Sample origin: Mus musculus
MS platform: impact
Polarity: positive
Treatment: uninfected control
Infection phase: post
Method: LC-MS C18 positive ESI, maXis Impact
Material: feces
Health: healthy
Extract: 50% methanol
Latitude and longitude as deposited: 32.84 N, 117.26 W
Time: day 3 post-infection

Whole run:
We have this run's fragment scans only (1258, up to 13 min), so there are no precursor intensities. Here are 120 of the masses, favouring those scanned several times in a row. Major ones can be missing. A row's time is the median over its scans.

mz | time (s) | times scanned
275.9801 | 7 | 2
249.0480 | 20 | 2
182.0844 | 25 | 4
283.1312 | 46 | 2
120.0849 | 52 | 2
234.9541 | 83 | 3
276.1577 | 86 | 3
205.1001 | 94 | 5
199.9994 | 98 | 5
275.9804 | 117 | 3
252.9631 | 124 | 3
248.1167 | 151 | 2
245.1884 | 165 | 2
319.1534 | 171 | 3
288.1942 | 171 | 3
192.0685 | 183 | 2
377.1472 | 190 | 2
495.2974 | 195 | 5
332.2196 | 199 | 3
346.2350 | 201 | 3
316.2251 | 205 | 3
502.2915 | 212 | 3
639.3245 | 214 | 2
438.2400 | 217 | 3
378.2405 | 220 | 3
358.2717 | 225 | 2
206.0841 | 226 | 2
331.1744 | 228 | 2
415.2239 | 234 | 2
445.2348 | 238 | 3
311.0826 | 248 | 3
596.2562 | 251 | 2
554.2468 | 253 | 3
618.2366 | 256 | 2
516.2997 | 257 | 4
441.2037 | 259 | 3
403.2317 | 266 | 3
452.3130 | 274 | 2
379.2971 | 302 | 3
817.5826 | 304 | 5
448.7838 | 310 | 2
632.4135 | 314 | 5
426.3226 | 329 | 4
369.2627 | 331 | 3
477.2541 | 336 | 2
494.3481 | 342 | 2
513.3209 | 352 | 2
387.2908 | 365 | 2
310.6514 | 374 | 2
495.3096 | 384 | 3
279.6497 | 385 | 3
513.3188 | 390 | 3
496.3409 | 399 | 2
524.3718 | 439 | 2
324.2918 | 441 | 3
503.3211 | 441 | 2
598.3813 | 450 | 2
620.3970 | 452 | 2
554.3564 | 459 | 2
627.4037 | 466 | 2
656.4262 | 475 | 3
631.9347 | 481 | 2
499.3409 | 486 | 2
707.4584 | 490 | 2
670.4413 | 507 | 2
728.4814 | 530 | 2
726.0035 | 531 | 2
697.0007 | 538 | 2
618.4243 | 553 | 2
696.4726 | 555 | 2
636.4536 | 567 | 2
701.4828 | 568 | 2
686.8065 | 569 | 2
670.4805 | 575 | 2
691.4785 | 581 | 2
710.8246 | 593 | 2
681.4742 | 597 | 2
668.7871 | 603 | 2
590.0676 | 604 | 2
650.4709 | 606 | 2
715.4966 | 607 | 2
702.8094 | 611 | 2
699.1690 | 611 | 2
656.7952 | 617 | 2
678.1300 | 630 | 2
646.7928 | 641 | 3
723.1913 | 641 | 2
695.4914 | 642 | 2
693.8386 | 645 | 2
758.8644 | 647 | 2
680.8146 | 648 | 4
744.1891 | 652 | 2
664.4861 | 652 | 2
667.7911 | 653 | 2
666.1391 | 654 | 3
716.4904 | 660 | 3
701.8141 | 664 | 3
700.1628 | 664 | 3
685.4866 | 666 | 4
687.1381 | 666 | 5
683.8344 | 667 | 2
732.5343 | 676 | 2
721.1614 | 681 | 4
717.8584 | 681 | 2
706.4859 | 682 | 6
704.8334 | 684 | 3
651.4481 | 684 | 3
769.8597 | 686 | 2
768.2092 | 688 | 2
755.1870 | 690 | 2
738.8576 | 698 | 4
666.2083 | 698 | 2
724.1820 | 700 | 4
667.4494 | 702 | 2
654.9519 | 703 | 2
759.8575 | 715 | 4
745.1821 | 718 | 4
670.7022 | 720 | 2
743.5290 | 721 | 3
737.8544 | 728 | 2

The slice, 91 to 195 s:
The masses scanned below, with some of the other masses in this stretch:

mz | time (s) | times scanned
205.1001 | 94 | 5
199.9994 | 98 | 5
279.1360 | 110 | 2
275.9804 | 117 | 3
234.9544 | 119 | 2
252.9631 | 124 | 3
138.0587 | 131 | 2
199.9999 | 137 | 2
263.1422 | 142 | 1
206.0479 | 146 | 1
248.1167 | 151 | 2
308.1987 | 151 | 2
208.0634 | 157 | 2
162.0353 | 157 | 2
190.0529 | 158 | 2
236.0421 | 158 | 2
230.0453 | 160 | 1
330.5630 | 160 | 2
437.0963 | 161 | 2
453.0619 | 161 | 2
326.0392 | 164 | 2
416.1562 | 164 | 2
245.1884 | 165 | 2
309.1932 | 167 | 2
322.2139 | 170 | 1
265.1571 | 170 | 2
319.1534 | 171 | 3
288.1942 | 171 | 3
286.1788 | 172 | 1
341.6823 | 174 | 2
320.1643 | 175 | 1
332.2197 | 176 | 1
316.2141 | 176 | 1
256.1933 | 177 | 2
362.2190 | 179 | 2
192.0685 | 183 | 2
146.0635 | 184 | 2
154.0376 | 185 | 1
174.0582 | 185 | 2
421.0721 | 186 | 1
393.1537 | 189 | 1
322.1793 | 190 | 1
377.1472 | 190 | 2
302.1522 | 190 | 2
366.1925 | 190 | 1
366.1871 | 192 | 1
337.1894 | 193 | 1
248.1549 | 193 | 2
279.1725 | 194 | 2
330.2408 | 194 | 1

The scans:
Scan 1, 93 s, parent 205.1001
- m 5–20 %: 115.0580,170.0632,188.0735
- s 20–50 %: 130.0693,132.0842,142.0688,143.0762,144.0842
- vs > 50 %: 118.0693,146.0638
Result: Mass differences fit H2O + NH3 to 170.0632, C2H5NO2 to 130.0693.

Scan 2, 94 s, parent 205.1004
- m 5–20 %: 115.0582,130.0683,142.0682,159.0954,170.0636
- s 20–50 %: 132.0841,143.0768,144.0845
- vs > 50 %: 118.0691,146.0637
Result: Likely formula C11H12N2O2 ([M+H]+, ion C11H13N2O2+). Much of the strong signal is not assigned to this ion.

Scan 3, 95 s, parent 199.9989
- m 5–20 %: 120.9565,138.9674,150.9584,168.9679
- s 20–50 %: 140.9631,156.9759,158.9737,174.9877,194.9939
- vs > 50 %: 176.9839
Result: Reads as inorganic or metal-containing ion.

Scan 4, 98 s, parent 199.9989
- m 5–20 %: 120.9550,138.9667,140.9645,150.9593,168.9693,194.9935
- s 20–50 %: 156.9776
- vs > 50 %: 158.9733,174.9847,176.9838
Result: Reads as inorganic or metal-containing ion.

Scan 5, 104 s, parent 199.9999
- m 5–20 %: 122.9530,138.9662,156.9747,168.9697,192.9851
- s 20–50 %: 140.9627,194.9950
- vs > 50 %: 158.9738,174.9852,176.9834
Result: Reads as inorganic or metal-containing ion.

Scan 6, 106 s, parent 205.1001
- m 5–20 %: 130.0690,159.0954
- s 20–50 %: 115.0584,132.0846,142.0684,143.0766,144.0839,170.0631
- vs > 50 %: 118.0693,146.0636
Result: Likely formula C11H12N2O2 ([M+H]+, ion C11H13N2O2+). Much of the strong signal is not assigned to this ion.

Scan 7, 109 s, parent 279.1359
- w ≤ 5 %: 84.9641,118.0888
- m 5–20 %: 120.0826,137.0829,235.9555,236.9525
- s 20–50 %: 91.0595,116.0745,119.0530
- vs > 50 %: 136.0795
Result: Composition C14H19N2O4+; not identified further. This scan alone may not settle the call. Much of the strong signal is not assigned to this ion.

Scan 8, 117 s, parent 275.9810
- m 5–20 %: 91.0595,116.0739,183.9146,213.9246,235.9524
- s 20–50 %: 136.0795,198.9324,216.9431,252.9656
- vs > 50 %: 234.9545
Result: Reads as inorganic or metal-containing ion.

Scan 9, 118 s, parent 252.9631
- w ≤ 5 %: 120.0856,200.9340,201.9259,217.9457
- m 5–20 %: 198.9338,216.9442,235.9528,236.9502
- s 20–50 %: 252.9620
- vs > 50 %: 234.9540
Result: Reads as inorganic or metal-containing ion.

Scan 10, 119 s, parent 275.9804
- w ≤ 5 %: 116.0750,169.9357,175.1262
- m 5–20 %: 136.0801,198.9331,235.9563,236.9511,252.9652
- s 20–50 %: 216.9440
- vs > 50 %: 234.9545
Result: Reads as inorganic or metal-containing ion.

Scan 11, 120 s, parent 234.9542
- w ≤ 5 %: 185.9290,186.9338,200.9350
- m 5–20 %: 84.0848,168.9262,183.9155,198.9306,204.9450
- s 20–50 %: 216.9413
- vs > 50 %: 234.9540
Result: Reads as inorganic or metal-containing ion.

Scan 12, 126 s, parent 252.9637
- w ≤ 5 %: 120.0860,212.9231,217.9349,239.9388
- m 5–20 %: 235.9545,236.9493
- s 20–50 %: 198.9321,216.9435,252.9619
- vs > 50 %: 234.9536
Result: Reads as inorganic or metal-containing ion.

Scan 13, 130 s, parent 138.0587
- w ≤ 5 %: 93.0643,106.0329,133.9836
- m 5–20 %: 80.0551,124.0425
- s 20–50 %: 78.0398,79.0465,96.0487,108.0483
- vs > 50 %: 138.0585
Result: Mass differences fit CH2O to 108.0483, C2H2O to 96.0487.

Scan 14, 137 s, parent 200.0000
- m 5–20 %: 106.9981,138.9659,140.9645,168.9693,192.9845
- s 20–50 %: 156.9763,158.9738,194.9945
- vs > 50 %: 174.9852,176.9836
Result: Reads as inorganic or metal-containing ion.

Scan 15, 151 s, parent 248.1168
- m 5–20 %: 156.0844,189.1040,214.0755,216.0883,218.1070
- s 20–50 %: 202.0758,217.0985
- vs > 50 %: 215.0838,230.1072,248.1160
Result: Mass differences fit H2O to 230.1072, CH2O to 218.1070, C2H6O to 202.0758. Ranked ion formulas (unconfirmed): C10H19ClN3O2+, score 0.14.

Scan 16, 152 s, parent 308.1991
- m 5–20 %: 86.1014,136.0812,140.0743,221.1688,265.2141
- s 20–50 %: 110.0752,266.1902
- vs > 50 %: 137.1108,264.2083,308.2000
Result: Ion formula probably C16H26N3O3+. This spectrum alone may not be enough to confirm it.

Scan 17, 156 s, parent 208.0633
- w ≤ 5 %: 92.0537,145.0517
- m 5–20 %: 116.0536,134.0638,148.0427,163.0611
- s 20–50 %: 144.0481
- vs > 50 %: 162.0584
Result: Composition C7H14NO4S+; not identified further. This scan alone may not settle the call.

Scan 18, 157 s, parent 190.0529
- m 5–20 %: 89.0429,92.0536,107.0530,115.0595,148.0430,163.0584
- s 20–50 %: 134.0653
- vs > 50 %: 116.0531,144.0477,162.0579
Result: Reads as metal adduct ion.

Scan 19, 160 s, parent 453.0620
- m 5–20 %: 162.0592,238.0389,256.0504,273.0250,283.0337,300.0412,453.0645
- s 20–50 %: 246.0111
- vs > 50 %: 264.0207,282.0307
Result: Ranked ion formulas (unconfirmed): C18H17N2O10S+, score 0.17.

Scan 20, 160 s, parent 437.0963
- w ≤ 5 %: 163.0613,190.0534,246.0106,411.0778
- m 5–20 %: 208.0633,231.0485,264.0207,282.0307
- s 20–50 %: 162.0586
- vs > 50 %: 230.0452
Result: Ion formula probably C20H18N2NaO8+.
Peak formulas, by exact mass: 208.0633: C10H10NO4+ | 230.0452: C10H9NNaO4+

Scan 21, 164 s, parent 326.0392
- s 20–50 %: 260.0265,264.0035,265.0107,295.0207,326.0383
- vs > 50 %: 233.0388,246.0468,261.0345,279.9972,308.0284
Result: Likely Urothion, CSc1c(C(O)CO)sc2nc3nc(N)[nH]c(=O)c3nc12 (C11H11N5O3S2, [M+H]+).
Chance of each structure for C11H11N5O3S2 [M+H]+: Urothion, CSc1c(C(O)CO)sc2nc3nc(N)[nH]c(=O)c3nc12: 0.80 | not listed: 0.20
Peak formulas, by exact mass: 246.0468: C10H8N5OS+ | 260.0265: C10H6N5O2S+ | 261.0345: C10H7N5O2S+• | 264.0035: C9H6N5OS2+ (piece *c1sc2nc3nc(N)[nH]c(=O)c3nc2c1SC) | 265.0107: C9H7N5OS2+• | 279.9972: C9H6N5O2S2+ | 295.0207: C10H9N5O2S2+• | 308.0284: C11H10N5O2S2+ | 326.0383: C11H12N5O3S2+ (precursor)

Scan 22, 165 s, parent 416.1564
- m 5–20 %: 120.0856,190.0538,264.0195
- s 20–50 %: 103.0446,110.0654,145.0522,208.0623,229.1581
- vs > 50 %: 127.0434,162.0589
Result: Unassigned.

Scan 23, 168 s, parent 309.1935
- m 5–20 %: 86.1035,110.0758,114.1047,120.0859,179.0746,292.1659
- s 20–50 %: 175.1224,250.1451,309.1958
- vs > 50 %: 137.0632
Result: Likely formula C15H24N4O3 ([M+H]+, ion C15H25N4O3+). Much of the strong signal is not assigned to this ion.

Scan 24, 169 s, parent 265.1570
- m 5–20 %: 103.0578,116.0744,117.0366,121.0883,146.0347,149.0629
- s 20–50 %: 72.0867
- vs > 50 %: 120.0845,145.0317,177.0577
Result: Likely formula C14H20N2O3 ([M+H]+, ion C14H21N2O3+). Much of the strong signal is not assigned to this ion.

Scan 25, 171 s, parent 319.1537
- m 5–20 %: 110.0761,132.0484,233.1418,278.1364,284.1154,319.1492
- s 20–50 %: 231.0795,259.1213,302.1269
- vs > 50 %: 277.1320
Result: Ion formula probably C14H19N6O3+.
Peak formulas, by exact mass: 231.0795: C12H11N2O3+ | 233.1418: C12H17N4O+ | 259.1213: C13H15N4O2+ | 277.1320: C13H17N4O3+ | 284.1154: C14H14N5O2+ | 302.1269: C14H16N5O3+

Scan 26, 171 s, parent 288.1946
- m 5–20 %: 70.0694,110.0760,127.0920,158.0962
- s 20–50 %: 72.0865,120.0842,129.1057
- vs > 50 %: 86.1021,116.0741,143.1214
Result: Ion formula probably C13H26N3O4+. This scan alone may not settle the call. Much of the strong signal is not assigned to this ion.

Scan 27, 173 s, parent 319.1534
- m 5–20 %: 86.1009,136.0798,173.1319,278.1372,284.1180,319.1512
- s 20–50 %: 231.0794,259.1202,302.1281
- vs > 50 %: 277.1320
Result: Ion formula probably C14H19N6O3+. This scan alone may not settle the call.
Peak formulas, by exact mass: 231.0794: C12H11N2O3+ | 259.1202: C13H15N4O2+ | 277.1320: C13H17N4O3+ | 284.1180: C14H14N5O2+ | 302.1281: C14H16N5O3+ | 319.1512: C14H19N6O3+ (precursor)

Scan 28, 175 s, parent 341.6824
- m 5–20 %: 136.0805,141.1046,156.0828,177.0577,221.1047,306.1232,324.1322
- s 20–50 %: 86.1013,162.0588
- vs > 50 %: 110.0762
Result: No confident match or formula.

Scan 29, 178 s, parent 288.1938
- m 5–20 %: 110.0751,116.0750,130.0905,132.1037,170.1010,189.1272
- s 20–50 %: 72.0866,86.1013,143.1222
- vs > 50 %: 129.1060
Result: Likely formula C13H25N3O4 ([M+H]+, ion C13H26N3O4+). Much of the strong signal is not assigned to this ion.

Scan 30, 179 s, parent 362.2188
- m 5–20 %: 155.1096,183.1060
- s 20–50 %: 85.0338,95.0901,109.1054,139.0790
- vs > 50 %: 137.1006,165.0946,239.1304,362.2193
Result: Ion formula probably C17H32NO7+. Much of the strong signal is not assigned to this ion.

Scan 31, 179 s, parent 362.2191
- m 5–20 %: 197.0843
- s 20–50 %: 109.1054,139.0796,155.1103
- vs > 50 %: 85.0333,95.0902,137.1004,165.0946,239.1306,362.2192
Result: Ion formula probably C17H32NO7+. Much of the strong signal is not assigned to this ion.

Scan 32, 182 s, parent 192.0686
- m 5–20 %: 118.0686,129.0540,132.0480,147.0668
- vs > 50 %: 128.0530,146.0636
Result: Mass differences fit CH2O2 to 146.0636, C2H4O2 to 132.0480, CH2O2 + H2O to 128.0530.

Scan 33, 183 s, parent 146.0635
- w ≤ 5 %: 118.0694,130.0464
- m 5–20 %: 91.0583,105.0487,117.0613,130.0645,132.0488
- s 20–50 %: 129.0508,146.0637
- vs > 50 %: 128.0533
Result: Ion formula probably C6H12NOS+. This scan alone may not settle the call.
Peak formulas, by exact mass: 91.0583: C4H11S+ | 118.0694: C5H12NS+ | 128.0533: C6H10NS+ | 132.0488: C5H10NOS+ | 146.0637: C6H12NOS+ (precursor)

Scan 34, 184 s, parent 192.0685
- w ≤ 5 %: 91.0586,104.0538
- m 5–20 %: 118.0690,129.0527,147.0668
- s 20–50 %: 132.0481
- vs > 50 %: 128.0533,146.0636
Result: Composition C7H14NO3S+; not identified further.

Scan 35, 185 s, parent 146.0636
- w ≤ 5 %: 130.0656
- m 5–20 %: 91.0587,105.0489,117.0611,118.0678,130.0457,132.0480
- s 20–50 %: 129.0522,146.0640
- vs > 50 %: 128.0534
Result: Likely formula C6H11NOS ([M+H]+, ion C6H12NOS+). This scan alone may not settle the call.
Peak formulas, by exact mass: 91.0587: C4H11S+ | 128.0534: C6H10NS+ | 146.0640: C6H12NOS+ (precursor)

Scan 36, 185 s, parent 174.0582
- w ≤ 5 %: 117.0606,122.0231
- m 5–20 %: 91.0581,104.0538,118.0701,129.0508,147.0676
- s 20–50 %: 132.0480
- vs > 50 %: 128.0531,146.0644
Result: Ion formula probably C7H12NO2S+. This ion alone may not settle the call.

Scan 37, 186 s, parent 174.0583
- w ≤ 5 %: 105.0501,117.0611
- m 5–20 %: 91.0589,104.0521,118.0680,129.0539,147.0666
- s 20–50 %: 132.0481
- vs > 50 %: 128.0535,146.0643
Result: Ion formula probably C7H12NO2S+.
Chance of each structure for C7H13NO3S [M+H-H2O]+: N-acetyl-dl-methionine, CSCCC(NC(C)=O)C(=O)O: 0.21 | not listed: 0.79
Peak formulas, by exact mass: 91.0589: C4H11S+ | 128.0535: C6H10NS+ | 132.0481: C5H10NOS+ | 146.0643: C6H12NOS+

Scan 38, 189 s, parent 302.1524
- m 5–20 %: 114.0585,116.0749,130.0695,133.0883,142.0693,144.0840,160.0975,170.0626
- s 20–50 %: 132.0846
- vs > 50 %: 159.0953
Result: Ranked ion formulas (unconfirmed): C14H25NO4P+, score 0.55.

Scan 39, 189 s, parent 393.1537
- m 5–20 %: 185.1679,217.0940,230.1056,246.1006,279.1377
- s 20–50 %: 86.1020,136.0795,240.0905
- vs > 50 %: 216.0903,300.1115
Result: Likely formula C16H20N6O6 ([M+H]+, ion C16H21N6O6+). This scan alone may not settle the call.
Chance of each structure for C16H20N6O6 [M+H]+: COC(=O)NC(C(=O)OC)C(O)Cc1c(C)nc2n(C)c3nc[nH]c3c(=O)n12: 0.39 | not listed: 0.61
Peak formulas, by exact mass: 300.1115: C14H14N5O3+

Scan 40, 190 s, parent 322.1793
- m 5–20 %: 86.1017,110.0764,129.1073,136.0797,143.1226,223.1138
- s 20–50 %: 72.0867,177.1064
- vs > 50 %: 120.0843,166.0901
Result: Composition C16H24N3O4+; not identified further. This scan alone may not settle the call. Much of the strong signal is not assigned to this ion.

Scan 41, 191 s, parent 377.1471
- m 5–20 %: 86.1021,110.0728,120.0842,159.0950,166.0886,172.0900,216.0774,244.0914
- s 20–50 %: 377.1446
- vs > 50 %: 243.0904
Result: Likely Riboflavin, Cc1cc2nc3c(=O)[nH]c(=O)nc-3n(CC(O)C(O)C(O)CO)c2cc1C (C17H20N4O6, [M+H]+).
Chance of each structure for C17H20N4O6 [M+H]+: Riboflavin, Cc1cc2nc3c(=O)[nH]c(=O)nc-3n(CC(O)C(O)C(O)CO)c2cc1C: 0.87 | not listed: 0.13
Peak formulas, by exact mass: 110.0728: C5H8N3+ | 166.0886: C9H12NO2+ | 172.0900: C12H12O+• | 216.0774: C8H12N2O5+•

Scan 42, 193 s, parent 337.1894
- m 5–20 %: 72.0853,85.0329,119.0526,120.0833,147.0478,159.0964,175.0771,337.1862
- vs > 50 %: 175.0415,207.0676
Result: Ion formula probably C21H25N2O2+. This scan alone may not settle the call.

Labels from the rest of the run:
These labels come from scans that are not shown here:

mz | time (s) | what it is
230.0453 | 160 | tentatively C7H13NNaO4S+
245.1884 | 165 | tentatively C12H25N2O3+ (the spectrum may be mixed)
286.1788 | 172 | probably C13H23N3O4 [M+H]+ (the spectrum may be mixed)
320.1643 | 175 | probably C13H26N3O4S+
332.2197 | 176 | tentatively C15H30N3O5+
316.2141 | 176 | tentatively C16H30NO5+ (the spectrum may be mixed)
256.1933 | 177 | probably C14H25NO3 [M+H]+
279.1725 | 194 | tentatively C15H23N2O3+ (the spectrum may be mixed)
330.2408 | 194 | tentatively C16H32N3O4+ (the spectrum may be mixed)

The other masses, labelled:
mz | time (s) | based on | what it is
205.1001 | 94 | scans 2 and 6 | probably C11H12N2O2 [M+H]+ (the spectrum may be mixed)
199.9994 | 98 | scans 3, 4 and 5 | probably an inorganic or metal-containing ion
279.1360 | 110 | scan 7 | probably C14H19N2O4+ (the spectrum may be mixed)
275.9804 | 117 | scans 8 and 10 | probably an inorganic or metal-containing ion
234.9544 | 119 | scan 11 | probably an inorganic or metal-containing ion
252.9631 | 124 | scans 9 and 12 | probably an inorganic or metal-containing ion
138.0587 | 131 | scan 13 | unknown
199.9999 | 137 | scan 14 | probably an inorganic or metal-containing ion
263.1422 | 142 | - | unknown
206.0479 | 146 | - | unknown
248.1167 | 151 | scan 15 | unknown
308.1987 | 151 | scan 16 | tentatively C16H26N3O3+
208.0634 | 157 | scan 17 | probably C7H14NO4S+
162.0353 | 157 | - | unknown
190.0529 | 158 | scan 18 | probably a metal adduct ion
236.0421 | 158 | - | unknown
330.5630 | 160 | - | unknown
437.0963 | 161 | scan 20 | tentatively C20H18N2NaO8+
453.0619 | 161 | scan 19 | unknown
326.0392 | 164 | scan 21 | likely Urothion, C11H11N5O3S2 [M+H]+
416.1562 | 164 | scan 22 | unknown
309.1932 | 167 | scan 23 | probably C15H24N4O3 [M+H]+ (the spectrum may be mixed)
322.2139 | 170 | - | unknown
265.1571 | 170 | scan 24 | probably C14H20N2O3 [M+H]+ (the spectrum may be mixed)
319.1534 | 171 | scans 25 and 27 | tentatively C14H19N6O3+
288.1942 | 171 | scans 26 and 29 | probably C13H25N3O4 [M+H]+ (the spectrum may be mixed)
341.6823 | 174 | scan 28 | unknown
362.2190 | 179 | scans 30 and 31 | tentatively C17H32NO7+ (the spectrum may be mixed)
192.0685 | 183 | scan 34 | probably C7H14NO3S+
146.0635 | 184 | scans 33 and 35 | probably C6H11NOS [M+H]+
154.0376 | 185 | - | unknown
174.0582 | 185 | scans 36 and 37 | tentatively C7H12NO2S+
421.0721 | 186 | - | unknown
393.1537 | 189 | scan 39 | probably C16H20N6O6 [M+H]+
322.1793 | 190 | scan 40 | probably C16H24N3O4+ (the spectrum may be mixed)
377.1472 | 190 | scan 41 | likely Riboflavin, C17H20N4O6 [M+H]+
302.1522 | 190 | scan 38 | unknown
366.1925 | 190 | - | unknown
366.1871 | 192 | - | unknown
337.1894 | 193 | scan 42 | tentatively C21H25N2O2+
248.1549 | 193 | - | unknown